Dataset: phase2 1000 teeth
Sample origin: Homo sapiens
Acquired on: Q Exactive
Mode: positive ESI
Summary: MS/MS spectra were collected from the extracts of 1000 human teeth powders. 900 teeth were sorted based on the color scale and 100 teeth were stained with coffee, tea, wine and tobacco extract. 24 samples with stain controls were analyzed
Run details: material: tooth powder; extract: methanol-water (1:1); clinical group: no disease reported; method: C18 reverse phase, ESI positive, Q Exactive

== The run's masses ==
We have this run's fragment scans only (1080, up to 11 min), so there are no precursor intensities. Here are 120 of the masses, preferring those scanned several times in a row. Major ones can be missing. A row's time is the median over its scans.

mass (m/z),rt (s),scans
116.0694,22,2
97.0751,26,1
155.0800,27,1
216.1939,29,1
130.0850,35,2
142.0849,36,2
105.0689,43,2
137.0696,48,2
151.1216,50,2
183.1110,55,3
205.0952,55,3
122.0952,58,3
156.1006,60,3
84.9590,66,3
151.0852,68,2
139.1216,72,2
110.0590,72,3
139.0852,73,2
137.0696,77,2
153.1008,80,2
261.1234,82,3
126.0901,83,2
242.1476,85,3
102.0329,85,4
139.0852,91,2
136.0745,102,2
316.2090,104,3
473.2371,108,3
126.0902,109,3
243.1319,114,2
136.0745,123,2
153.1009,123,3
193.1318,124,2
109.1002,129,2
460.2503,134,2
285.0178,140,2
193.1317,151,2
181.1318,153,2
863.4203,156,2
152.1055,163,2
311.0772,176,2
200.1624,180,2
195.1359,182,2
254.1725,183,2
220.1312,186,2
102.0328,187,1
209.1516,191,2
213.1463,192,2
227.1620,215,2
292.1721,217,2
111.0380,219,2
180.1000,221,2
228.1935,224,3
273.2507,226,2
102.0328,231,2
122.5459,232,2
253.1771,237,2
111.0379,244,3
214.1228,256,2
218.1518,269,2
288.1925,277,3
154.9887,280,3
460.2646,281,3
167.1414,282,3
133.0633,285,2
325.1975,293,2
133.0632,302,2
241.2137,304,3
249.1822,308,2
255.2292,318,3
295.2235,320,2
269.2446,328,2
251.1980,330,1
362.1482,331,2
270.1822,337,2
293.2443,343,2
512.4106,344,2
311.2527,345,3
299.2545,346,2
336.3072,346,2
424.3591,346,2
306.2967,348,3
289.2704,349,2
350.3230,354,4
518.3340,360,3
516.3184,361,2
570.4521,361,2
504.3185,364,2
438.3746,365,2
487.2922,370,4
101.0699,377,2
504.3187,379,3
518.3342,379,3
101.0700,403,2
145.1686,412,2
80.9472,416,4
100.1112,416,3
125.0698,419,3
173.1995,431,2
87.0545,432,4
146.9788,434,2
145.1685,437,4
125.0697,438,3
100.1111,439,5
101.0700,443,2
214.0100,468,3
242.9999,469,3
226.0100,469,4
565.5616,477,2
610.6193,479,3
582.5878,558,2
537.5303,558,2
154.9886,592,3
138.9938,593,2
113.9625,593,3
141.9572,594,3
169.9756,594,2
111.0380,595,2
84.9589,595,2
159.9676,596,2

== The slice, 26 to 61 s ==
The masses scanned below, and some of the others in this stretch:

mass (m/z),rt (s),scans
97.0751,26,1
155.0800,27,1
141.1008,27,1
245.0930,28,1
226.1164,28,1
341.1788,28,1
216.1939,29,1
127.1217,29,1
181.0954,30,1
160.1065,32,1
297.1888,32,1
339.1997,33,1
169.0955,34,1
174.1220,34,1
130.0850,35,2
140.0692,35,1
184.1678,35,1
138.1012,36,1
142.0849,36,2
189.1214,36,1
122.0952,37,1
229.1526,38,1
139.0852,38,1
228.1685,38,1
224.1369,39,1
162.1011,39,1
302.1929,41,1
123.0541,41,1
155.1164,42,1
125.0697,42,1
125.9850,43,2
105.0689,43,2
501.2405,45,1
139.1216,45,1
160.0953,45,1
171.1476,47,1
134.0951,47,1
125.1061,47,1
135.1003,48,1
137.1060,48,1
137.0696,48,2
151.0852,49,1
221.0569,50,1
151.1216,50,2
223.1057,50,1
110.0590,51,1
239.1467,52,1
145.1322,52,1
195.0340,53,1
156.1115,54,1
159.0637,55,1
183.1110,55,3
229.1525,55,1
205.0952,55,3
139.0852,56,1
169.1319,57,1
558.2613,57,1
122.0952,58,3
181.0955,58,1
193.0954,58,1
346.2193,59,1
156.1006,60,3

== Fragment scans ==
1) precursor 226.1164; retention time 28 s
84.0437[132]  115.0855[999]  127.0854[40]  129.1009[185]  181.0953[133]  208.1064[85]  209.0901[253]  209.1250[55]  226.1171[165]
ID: The ion is C10H16N3O3+. Class: Carboxylic acids and derivatives.
Peak assignments: 84.0437 C4H6NO+; 115.0855 C5H11N2O+; 127.0854 C6H11N2O+; 129.1009 C6H13N2O+; 181.0953 C9H13N2O2+; 208.1064 C10H14N3O2+; 209.0901 C10H13N2O3+; 226.1171 C10H16N3O3+ precursor

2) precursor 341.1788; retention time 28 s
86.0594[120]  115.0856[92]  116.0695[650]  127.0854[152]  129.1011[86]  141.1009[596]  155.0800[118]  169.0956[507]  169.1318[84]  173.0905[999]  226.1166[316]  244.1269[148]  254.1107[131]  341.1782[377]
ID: C15H25N4O5+; most likely C15H24N4O5 as [M+H]+. No structure assigned. Class: Polypeptides.
Peak assignments: 86.0594 C4H8NO+; 115.0856 C5H11N2O+; 116.0695 C5H10NO2+; 127.0854 C6H11N2O+; 129.1011 C6H13N2O+; 141.1009 C7H13N2O+; 155.0800 C7H11N2O2+; 169.0956 C8H13N2O2+; 169.1318 C9H17N2O+; 173.0905 C7H13N2O3+; 226.1166 C10H16N3O3+; 244.1269 C10H18N3O4+; 254.1107 C11H16N3O4+; 341.1782 C15H25N4O5+ precursor
Candidates for C15H24N4O5 [M+H]+, with the chance of each: 21% CC(NC(=O)C1CCCN1)C(=O)NCC(=O)N1CCCC1C(=O)O (in silico); 79% none of these

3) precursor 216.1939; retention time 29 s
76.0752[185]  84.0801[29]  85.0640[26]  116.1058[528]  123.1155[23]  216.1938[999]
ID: C12H26NO2+; most likely C12H25NO2 as [M+H]+. No structure assigned.
Peak assignments: 76.0752 C3H10NO+; 84.0801 C5H10N+; 85.0640 C5H9O+; 116.1058 C6H14NO+; 123.1155 C9H15+; 216.1938 C12H26NO2+ precursor

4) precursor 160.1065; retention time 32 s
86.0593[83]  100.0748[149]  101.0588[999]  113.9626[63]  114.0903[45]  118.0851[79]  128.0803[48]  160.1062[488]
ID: C6H14N3O2+; most likely C6H13N3O2 as [M+H]+. No structure assigned. Class: Carboxylic acids and derivatives.
Peak assignments: 86.0593 C4H8NO+; 100.0748 C5H10NO+; 101.0588 C5H9O2+; 118.0851 C5H12NO2+; 128.0803 C5H10N3O+; 160.1062 C6H14N3O2+ precursor
Candidates for C6H13N3O2 [M+H]+, with the chance of each: 38% Guanidinobutyric acid methyl ester, COC(=O)CCCNC(=N)N; 7% delta-guanidinovaleric acid, N=C(N)NCCCCC(=O)O; 55% none of these

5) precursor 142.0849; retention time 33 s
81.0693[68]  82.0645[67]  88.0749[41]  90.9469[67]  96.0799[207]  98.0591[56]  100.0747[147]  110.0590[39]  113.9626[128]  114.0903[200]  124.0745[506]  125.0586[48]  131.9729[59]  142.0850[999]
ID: The ion is C7H12NO2+.
Peak assignments: 81.0693 C6H9+; 82.0645 C5H8N+; 88.0749 C4H10NO+; 96.0799 C6H10N+; 98.0591 C5H8NO+; 100.0747 C5H10NO+; 110.0590 C6H8NO+; 114.0903 C6H12NO+; 124.0745 C7H10NO+; 125.0586 C7H9O2+; 142.0850 C7H12NO2+ precursor

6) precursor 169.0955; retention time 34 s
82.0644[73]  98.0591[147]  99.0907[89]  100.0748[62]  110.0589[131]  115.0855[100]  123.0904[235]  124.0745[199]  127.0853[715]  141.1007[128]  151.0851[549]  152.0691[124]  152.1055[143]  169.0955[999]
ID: The ion is C8H13N2O2+.
Peak assignments: 82.0644 C5H8N+; 98.0591 C5H8NO+; 99.0907 C5H11N2+; 100.0748 C5H10NO+; 110.0589 C6H8NO+; 115.0855 C5H11N2O+; 123.0904 C7H11N2+; 124.0745 C7H10NO+; 127.0853 C6H11N2O+; 141.1007 C7H13N2O+; 151.0851 C8H11N2O+; 152.0691 C8H10NO2+; 169.0955 C8H13N2O2+ precursor

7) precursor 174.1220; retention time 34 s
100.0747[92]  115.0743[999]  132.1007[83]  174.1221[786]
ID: C7H16N3O2+; most likely C7H15N3O2 as [M+H]+. No structure assigned.
Peak assignments: 100.0747 C5H10NO+; 115.0743 C6H11O2+; 132.1007 C6H14NO2+; 174.1221 C7H16N3O2+ precursor

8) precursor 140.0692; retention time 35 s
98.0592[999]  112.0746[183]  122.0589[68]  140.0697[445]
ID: The ion is C7H10NO2+.
Peak assignments: 98.0592 C5H8NO+; 112.0746 C6H10NO+; 122.0589 C7H8NO+; 140.0697 C7H10NO2+ precursor

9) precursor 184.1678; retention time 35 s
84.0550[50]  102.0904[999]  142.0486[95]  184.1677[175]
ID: C11H22NO+; most likely C11H21NO as [M+H]+. No structure assigned.
Peak assignments: 102.0904 C5H12NO+; 184.1677 C11H22NO+ precursor

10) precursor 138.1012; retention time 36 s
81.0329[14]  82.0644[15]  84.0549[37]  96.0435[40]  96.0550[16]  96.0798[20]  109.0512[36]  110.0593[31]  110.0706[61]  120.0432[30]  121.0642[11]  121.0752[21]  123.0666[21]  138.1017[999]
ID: C7H12N3+; most likely C7H11N3 as [M+H]+. No structure assigned.

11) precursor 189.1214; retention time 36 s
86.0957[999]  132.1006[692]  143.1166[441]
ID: C8H17N2O3+; most likely C8H16N2O3 as [M+H]+. No structure assigned. Class: Carboxylic acids and derivatives.
Peak assignments: 86.0957 C5H12N+; 132.1006 C6H14NO2+; 143.1166 C7H15N2O+
Candidates for C8H16N2O3 [M+H]+, with the chance of each: 16% Gly-Ile, CCC(C)C(NC(=O)CN)C(=O)O; 12% Gly-Leu, CC(C)CC(NC(=O)CN)C(=O)O; 72% none of these

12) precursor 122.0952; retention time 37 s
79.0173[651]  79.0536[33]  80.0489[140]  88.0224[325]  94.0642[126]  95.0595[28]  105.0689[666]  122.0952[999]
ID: C8H12N+; most likely C8H11N as [M+H]+. No structure assigned.

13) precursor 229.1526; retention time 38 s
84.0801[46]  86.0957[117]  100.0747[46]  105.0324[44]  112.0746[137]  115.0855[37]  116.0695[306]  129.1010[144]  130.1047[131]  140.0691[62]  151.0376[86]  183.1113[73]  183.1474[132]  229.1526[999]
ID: C11H21N2O3+; most likely C11H20N2O3 as [M+H]+. No structure assigned. Class: Carboxylic acids and derivatives.
Peak assignments: 84.0801 C5H10N+; 86.0957 C5H12N+; 100.0747 C5H10NO+; 105.0324 C7H5O+; 112.0746 C6H10NO+; 115.0855 C5H11N2O+; 116.0695 C5H10NO2+; 129.1010 C6H13N2O+; 140.0691 C7H10NO2+; 183.1113 C9H15N2O2+; 183.1474 C10H19N2O+; 229.1526 C11H21N2O3+ precursor

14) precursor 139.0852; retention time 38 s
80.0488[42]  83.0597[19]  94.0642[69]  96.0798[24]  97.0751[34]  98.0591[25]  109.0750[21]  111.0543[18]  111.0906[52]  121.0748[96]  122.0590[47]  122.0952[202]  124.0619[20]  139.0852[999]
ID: C7H11N2O+; most likely C7H10N2O as [M+H]+. No structure assigned.
Peak assignments: 80.0488 C5H6N+; 83.0597 C4H7N2+; 94.0642 C6H8N+; 96.0798 C6H10N+; 97.0751 C5H9N2+; 98.0591 C5H8NO+; 109.0750 C6H9N2+; 111.0543 C5H7N2O+; 111.0906 C6H11N2+; 121.0748 C7H9N2+; 122.0590 C7H8NO+; 139.0852 C7H11N2O+ precursor

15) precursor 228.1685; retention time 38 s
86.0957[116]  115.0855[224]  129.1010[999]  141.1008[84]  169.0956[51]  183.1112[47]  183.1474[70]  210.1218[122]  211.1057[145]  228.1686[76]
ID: C11H22N3O2+; most likely C11H21N3O2 as [M+H]+. No structure assigned.
Peak assignments: 86.0957 C5H12N+; 115.0855 C5H11N2O+; 129.1010 C6H13N2O+; 141.1008 C7H13N2O+; 169.0956 C8H13N2O2+; 183.1112 C9H15N2O2+; 183.1474 C10H19N2O+; 228.1686 C11H22N3O2+ precursor

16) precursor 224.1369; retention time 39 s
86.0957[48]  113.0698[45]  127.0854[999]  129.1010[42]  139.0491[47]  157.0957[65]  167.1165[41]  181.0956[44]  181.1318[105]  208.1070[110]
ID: Tentative composition C11H18N3O2+. Another ion of the same compound would help confirm this.
Peak assignments: 86.0957 C5H12N+; 113.0698 C5H9N2O+; 127.0854 C6H11N2O+; 129.1010 C6H13N2O+; 139.0491 C6H7N2O2+; 157.0957 C7H13N2O2+; 167.1165 C9H15N2O+; 181.0956 C9H13N2O2+; 181.1318 C10H17N2O+; 208.1070 C10H14N3O2+

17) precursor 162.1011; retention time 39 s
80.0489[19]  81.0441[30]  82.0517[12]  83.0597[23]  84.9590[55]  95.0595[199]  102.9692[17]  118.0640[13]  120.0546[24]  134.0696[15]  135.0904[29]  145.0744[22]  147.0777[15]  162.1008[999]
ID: The ion is C9H12N3+.
Peak assignments: 80.0489 C5H6N+; 81.0441 C4H5N2+; 83.0597 C4H7N2+; 95.0595 C5H7N2+; 118.0640 C8H8N+; 120.0546 C6H6N3+; 134.0696 C7H8N3+; 135.0904 C8H11N2+; 145.0744 C9H9N2+; 162.1008 C9H12N3+ precursor

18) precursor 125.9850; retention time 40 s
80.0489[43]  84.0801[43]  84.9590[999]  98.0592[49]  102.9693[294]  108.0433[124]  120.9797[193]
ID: Likely calcium adduct ion: CaC3H4NO2+.

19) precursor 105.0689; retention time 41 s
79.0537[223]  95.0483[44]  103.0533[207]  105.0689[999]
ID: The ion is C8H9+.

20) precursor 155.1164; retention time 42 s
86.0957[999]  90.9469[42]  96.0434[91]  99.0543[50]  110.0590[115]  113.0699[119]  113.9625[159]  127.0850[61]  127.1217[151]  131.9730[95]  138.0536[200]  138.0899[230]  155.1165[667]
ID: The ion is C8H15N2O+.
Peak assignments: 86.0957 C5H12N+; 96.0434 C5H6NO+; 99.0543 C4H7N2O+; 110.0590 C6H8NO+; 113.0699 C5H9N2O+; 127.0850 C6H11N2O+; 127.1217 C7H15N2+; 138.0899 C8H12NO+; 155.1165 C8H15N2O+ precursor

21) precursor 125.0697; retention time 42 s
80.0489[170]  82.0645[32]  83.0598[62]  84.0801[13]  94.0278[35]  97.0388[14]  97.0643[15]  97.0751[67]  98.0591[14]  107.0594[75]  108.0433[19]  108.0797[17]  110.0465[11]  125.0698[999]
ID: C6H9N2O+; most likely C6H8N2O as [M+H]+. No structure assigned.
Peak assignments: 80.0489 C5H6N+; 82.0645 C5H8N+; 83.0598 C4H7N2+; 94.0278 C5H4NO+; 97.0388 C4H5N2O+; 97.0751 C5H9N2+; 98.0591 C5H8NO+; 107.0594 C6H7N2+; 108.0433 C6H6NO+; 125.0698 C6H9N2O+ precursor
Candidates for C6H8N2O [M+H]+, with the chance of each: 10% 5-ethyl-1H-pyrimidin-2-one, CCc1cnc(=O)[nH]c1; 4% 5-prop-2-enyl-1H-imidazol-4-ol, C=CCc1[nH]cnc1O; 86% none of these

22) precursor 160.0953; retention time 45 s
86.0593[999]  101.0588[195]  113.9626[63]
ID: Neutral formula C7H13NO3 ([M+H]+); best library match C2:0 N-Acyl 5-aminovaleric acid, SMILES CC(=O)NCCCCC(=O)O. A positional isomer or stereoisomer could give the same spectrum. Compound class: Fatty Acyls.
Peak assignments: 86.0593 C4H8NO+; 101.0588 C5H9O2+

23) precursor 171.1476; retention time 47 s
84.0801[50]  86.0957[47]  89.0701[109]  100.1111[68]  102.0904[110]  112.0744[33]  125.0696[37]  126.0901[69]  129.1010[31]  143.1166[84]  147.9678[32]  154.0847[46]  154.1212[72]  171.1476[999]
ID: C9H19N2O+; most likely C9H18N2O as [M+H]+. No structure assigned.
Peak assignments: 84.0801 C5H10N+; 86.0957 C5H12N+; 89.0701 C3H9N2O+; 100.1111 C6H14N+; 102.0904 C5H12NO+; 112.0744 C6H10NO+; 126.0901 C7H12NO+; 129.1010 C6H13N2O+; 143.1166 C7H15N2O+; 154.1212 C9H16NO+; 171.1476 C9H19N2O+ precursor

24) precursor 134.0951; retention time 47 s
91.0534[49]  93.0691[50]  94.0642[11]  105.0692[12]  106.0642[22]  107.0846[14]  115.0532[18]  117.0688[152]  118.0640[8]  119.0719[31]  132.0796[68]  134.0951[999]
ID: The ion is C9H12N+.
Peak assignments: 91.0534 C7H7+; 93.0691 C7H9+; 94.0642 C6H8N+; 105.0692 C8H9+; 106.0642 C7H8N+; 107.0846 C8H11+; 117.0688 C9H9+; 118.0640 C8H8N+; 134.0951 C9H12N+ precursor

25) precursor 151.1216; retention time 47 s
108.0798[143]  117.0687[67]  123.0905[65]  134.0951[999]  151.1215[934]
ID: The ion is C9H15N2+.
Peak assignments: 108.0798 C7H10N+; 123.0905 C7H11N2+; 134.0951 C9H12N+; 151.1215 C9H15N2+ precursor

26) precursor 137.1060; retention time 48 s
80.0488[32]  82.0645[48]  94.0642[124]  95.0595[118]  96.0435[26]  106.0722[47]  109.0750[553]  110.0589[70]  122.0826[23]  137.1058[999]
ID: The ion is C8H13N2+.
Peak assignments: 80.0488 C5H6N+; 82.0645 C5H8N+; 94.0642 C6H8N+; 95.0595 C5H7N2+; 109.0750 C6H9N2+; 137.1058 C8H13N2+ precursor

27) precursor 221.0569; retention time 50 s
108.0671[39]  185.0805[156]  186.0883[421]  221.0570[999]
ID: C10H10ClN4+; most likely C10H9ClN4 as [M+H]+. No structure assigned.
Peak assignments: 185.0805 C10H9N4+; 186.0883 C10H10N4+•; 221.0570 C10H10ClN4+ precursor
Candidates for C10H9ClN4 [M+H]+, with the chance of each: 15% 4-N-(6-chloropyridazin-3-yl)benzene-1,4-diamine, Nc1ccc(Nc2ccc(Cl)nn2)cc1; 4% 4-N-(5-chloropyrimidin-2-yl)benzene-1,4-diamine, Nc1ccc(Nc2ncc(Cl)cn2)cc1; 3% Nc1ccc(Nc2nccc(Cl)n2)cc1 (in silico); 78% none of these

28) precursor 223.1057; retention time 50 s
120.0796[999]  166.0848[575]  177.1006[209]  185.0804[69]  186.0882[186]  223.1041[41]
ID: Putatively Glycyl-L-phenylalanine (C11H14N2O3, [M+H]+): NCC(=O)NC(Cc1ccccc1)C(=O)O. Belongs to Organic acids and derivatives / Carboxylic acids and derivatives.
Peak assignments: 120.0796 C8H10N+ phenylalanine immonium; 166.0848 C9H12NO2+; 177.1006 C10H13N2O+; 223.1041 C11H15N2O3+ precursor

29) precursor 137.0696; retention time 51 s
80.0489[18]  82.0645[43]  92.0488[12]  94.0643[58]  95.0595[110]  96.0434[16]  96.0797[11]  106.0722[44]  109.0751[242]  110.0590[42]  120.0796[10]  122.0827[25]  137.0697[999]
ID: The ion is C7H9N2O+.
Peak assignments: 80.0489 C5H6N+; 82.0645 C5H8N+; 92.0488 C6H6N+; 94.0643 C6H8N+; 95.0595 C5H7N2+; 96.0434 C5H6NO+; 109.0751 C6H9N2+; 110.0590 C6H8NO+; 137.0697 C7H9N2O+ precursor

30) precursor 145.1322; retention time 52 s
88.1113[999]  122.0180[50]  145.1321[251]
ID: C7H17N2O+; most likely C7H16N2O as [M+H]+. No structure assigned. Class: Carboxylic acids and derivatives.
Peak assignments: 88.1113 C5H14N+; 145.1321 C7H17N2O+ precursor
Candidates for C7H16N2O [M+H]+, with the chance of each: 4% 2-amino-N-(3-methylbutyl)acetamide, CC(C)CCNC(=O)CN (in silico); 4% 2-amino-N-(2-methylbutyl)acetamide, CCC(C)CNC(=O)CN (in silico); 3% 2-amino-N-pentylacetamide, CCCCCNC(=O)CN (in silico); 89% none of these

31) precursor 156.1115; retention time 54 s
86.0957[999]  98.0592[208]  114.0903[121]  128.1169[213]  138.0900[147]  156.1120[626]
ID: C7H14N3O+; most likely C7H13N3O as [M+H]+. No structure assigned.
Peak assignments: 86.0957 C5H12N+; 98.0592 C5H8NO+; 114.0903 C6H12NO+; 128.1169 C6H14N3+; 156.1120 C7H14N3O+ precursor
Candidates for C7H13N3O [M+H]+, with the chance of each: 23% 2-amino-4-(2-methylpropyl)-1,4-dihydroimidazol-5-one, CC(C)CC1N=C(N)NC1=O; 8% 2-amino-4-butyl-1,4-dihydroimidazol-5-one, CCCCC1N=C(N)NC1=O; 4% 4-imino-5-(2-methylpropyl)imidazolidin-2-one, CC(C)CC1NC(=O)NC1=N; 65% none of these

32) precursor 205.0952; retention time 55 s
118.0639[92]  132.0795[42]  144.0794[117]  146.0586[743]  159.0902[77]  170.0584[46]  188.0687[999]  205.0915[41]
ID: C11H12N2O2, seen as [M+H]+. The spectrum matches Tryptophan, NC(Cc1c[nH]c2ccccc12)C(=O)O (MSI level 2). Alternative with the same formula: O=C(O)CNCc1c[nH]c2ccccc12. Compound class: Organoheterocyclic compounds / Indoles and derivatives.
Peak assignments: 118.0639 C8H8N+; 132.0795 C9H10N+; 144.0794 C10H10N+; 146.0586 C9H8NO+; 159.0902 C10H11N2+; 170.0584 C11H8NO+; 188.0687 C11H10NO2+

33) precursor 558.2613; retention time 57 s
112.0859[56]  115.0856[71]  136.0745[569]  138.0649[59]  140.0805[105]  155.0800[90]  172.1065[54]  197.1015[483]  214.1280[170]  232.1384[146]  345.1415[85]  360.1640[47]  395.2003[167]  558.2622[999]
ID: C26H36N7O7+; most likely C26H35N7O7 as [M+H]+. No structure assigned. Class: Polypeptides.
Peak assignments: 112.0859 C5H10N3+; 115.0856 C5H11N2O+; 136.0745 C8H10NO+; 138.0649 C6H8N3O+; 140.0805 C6H10N3O+; 155.0800 C7H11N2O2+; 172.1065 C7H14N3O2+; 197.1015 C8H13N4O2+; 214.1280 C8H16N5O2+; 232.1384 C8H18N5O3+; 345.1415 C18H21N2O5+; 360.1640 C17H22N5O4+; 395.2003 C17H27N6O5+; 558.2622 C26H36N7O7+ precursor
Candidates for C26H35N7O7 [M+H]+, with the chance of each: 13% N=C(N)NCCCC(NC(=O)CN)C(=O)NC(Cc1ccc(O)cc1)C(=O)NC(Cc1ccc(O)cc1)C(=O)O (in silico); 87% none of these

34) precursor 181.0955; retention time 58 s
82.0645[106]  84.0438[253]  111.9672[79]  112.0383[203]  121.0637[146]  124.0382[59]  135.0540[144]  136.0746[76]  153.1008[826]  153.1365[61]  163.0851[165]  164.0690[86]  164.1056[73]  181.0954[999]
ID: The ion is C9H13N2O2+.
Peak assignments: 82.0645 C5H8N+; 84.0438 C4H6NO+; 112.0383 C5H6NO2+; 121.0637 C8H9O+; 124.0382 C6H6NO2+; 135.0540 C7H7N2O+; 136.0746 C8H10NO+; 153.1008 C8H13N2O+; 163.0851 C9H11N2O+; 164.0690 C9H10NO2+; 181.0954 C9H13N2O2+ precursor

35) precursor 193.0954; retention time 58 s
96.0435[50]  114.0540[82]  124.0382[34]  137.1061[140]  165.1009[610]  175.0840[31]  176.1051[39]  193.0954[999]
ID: The ion is C10H13N2O2+.
Peak assignments: 96.0435 C5H6NO+; 114.0540 C5H8NO2+; 124.0382 C6H6NO2+; 137.1061 C8H13N2+; 165.1009 C9H13N2O+; 175.0840 C10H11N2O+; 193.0954 C10H13N2O2+ precursor

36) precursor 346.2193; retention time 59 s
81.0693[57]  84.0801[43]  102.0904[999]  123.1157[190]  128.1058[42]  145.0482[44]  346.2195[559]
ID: C17H32NO6+; most likely C17H31NO6 as [M+H]+. No structure assigned.
Peak assignments: 81.0693 C6H9+; 84.0801 C5H10N+; 102.0904 C5H12NO+; 123.1157 C9H15+; 128.1058 C7H14NO+; 145.0482 C6H9O4+; 346.2195 C17H32NO6+ precursor
Candidates for C17H31NO6 [M+H]+, with the chance of each: 16% CC1(C)CC(OC(=O)CCC(=O)OCCO)CC(C)(C)N1CCO (in silico); 5% CC1(C)CC(OCCOC(=O)CCC(=O)O)CC(C)(C)N1CCO (in silico); 79% none of these

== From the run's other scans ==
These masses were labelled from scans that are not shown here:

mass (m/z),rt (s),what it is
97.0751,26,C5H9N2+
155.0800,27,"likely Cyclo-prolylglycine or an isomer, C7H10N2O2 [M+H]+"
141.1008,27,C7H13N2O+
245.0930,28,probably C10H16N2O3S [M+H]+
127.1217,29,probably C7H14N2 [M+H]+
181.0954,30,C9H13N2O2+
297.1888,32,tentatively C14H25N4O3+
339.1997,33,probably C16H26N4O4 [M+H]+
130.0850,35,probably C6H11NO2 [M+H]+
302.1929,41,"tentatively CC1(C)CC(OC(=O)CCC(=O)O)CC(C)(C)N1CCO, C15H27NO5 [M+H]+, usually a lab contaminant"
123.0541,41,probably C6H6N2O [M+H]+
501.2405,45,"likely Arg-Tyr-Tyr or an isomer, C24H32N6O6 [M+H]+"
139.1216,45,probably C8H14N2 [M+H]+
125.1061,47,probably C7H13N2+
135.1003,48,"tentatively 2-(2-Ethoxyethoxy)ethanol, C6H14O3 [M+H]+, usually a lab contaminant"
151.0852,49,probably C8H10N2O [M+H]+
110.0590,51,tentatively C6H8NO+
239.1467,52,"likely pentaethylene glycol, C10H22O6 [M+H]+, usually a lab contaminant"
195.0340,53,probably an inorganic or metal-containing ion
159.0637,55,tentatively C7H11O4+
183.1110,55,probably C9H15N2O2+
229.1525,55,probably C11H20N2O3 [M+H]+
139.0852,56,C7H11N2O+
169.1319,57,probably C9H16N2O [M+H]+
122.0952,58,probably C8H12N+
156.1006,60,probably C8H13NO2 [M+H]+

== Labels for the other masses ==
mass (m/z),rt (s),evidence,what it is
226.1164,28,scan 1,C10H16N3O3+
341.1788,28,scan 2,probably C15H24N4O5 [M+H]+
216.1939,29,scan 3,probably C12H25NO2 [M+H]+
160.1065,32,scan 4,probably C6H13N3O2 [M+H]+
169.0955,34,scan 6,C8H13N2O2+
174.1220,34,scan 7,probably C7H15N3O2 [M+H]+
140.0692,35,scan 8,C7H10NO2+
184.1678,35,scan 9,probably C11H21NO [M+H]+
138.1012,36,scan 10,probably C7H11N3 [M+H]+
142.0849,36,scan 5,C7H12NO2+
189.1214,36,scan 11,probably C8H16N2O3 [M+H]+
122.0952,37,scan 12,probably C8H11N [M+H]+
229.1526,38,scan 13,probably C11H20N2O3 [M+H]+
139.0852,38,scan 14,probably C7H10N2O [M+H]+
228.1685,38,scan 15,probably C11H21N3O2 [M+H]+
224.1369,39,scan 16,tentatively C11H18N3O2+
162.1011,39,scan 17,C9H12N3+
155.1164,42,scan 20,C8H15N2O+
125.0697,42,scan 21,probably C6H8N2O [M+H]+
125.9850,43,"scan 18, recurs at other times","probably a calcium adduct ion (perhaps background, or a peak's tail)"
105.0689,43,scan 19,probably C8H9+
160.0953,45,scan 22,"putatively C2:0 N-Acyl 5-aminovaleric acid, C7H13NO3 [M+H]+"
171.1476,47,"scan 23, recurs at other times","probably C9H18N2O [M+H]+ (perhaps background, or a peak's tail)"
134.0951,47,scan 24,C9H12N+
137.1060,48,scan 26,C8H13N2+
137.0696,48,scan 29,C7H9N2O+
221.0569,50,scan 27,probably C10H9ClN4 [M+H]+
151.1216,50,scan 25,C9H15N2+
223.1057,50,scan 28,"putatively Glycyl-L-phenylalanine, C11H14N2O3 [M+H]+"
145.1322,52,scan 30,probably C7H16N2O [M+H]+
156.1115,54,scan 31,probably C7H13N3O [M+H]+
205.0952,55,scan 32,"putatively Tryptophan or an isomer, C11H12N2O2 [M+H]+"
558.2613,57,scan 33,probably C26H35N7O7 [M+H]+
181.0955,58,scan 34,C9H13N2O2+
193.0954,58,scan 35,C10H13N2O2+
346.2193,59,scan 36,probably C17H31NO6 [M+H]+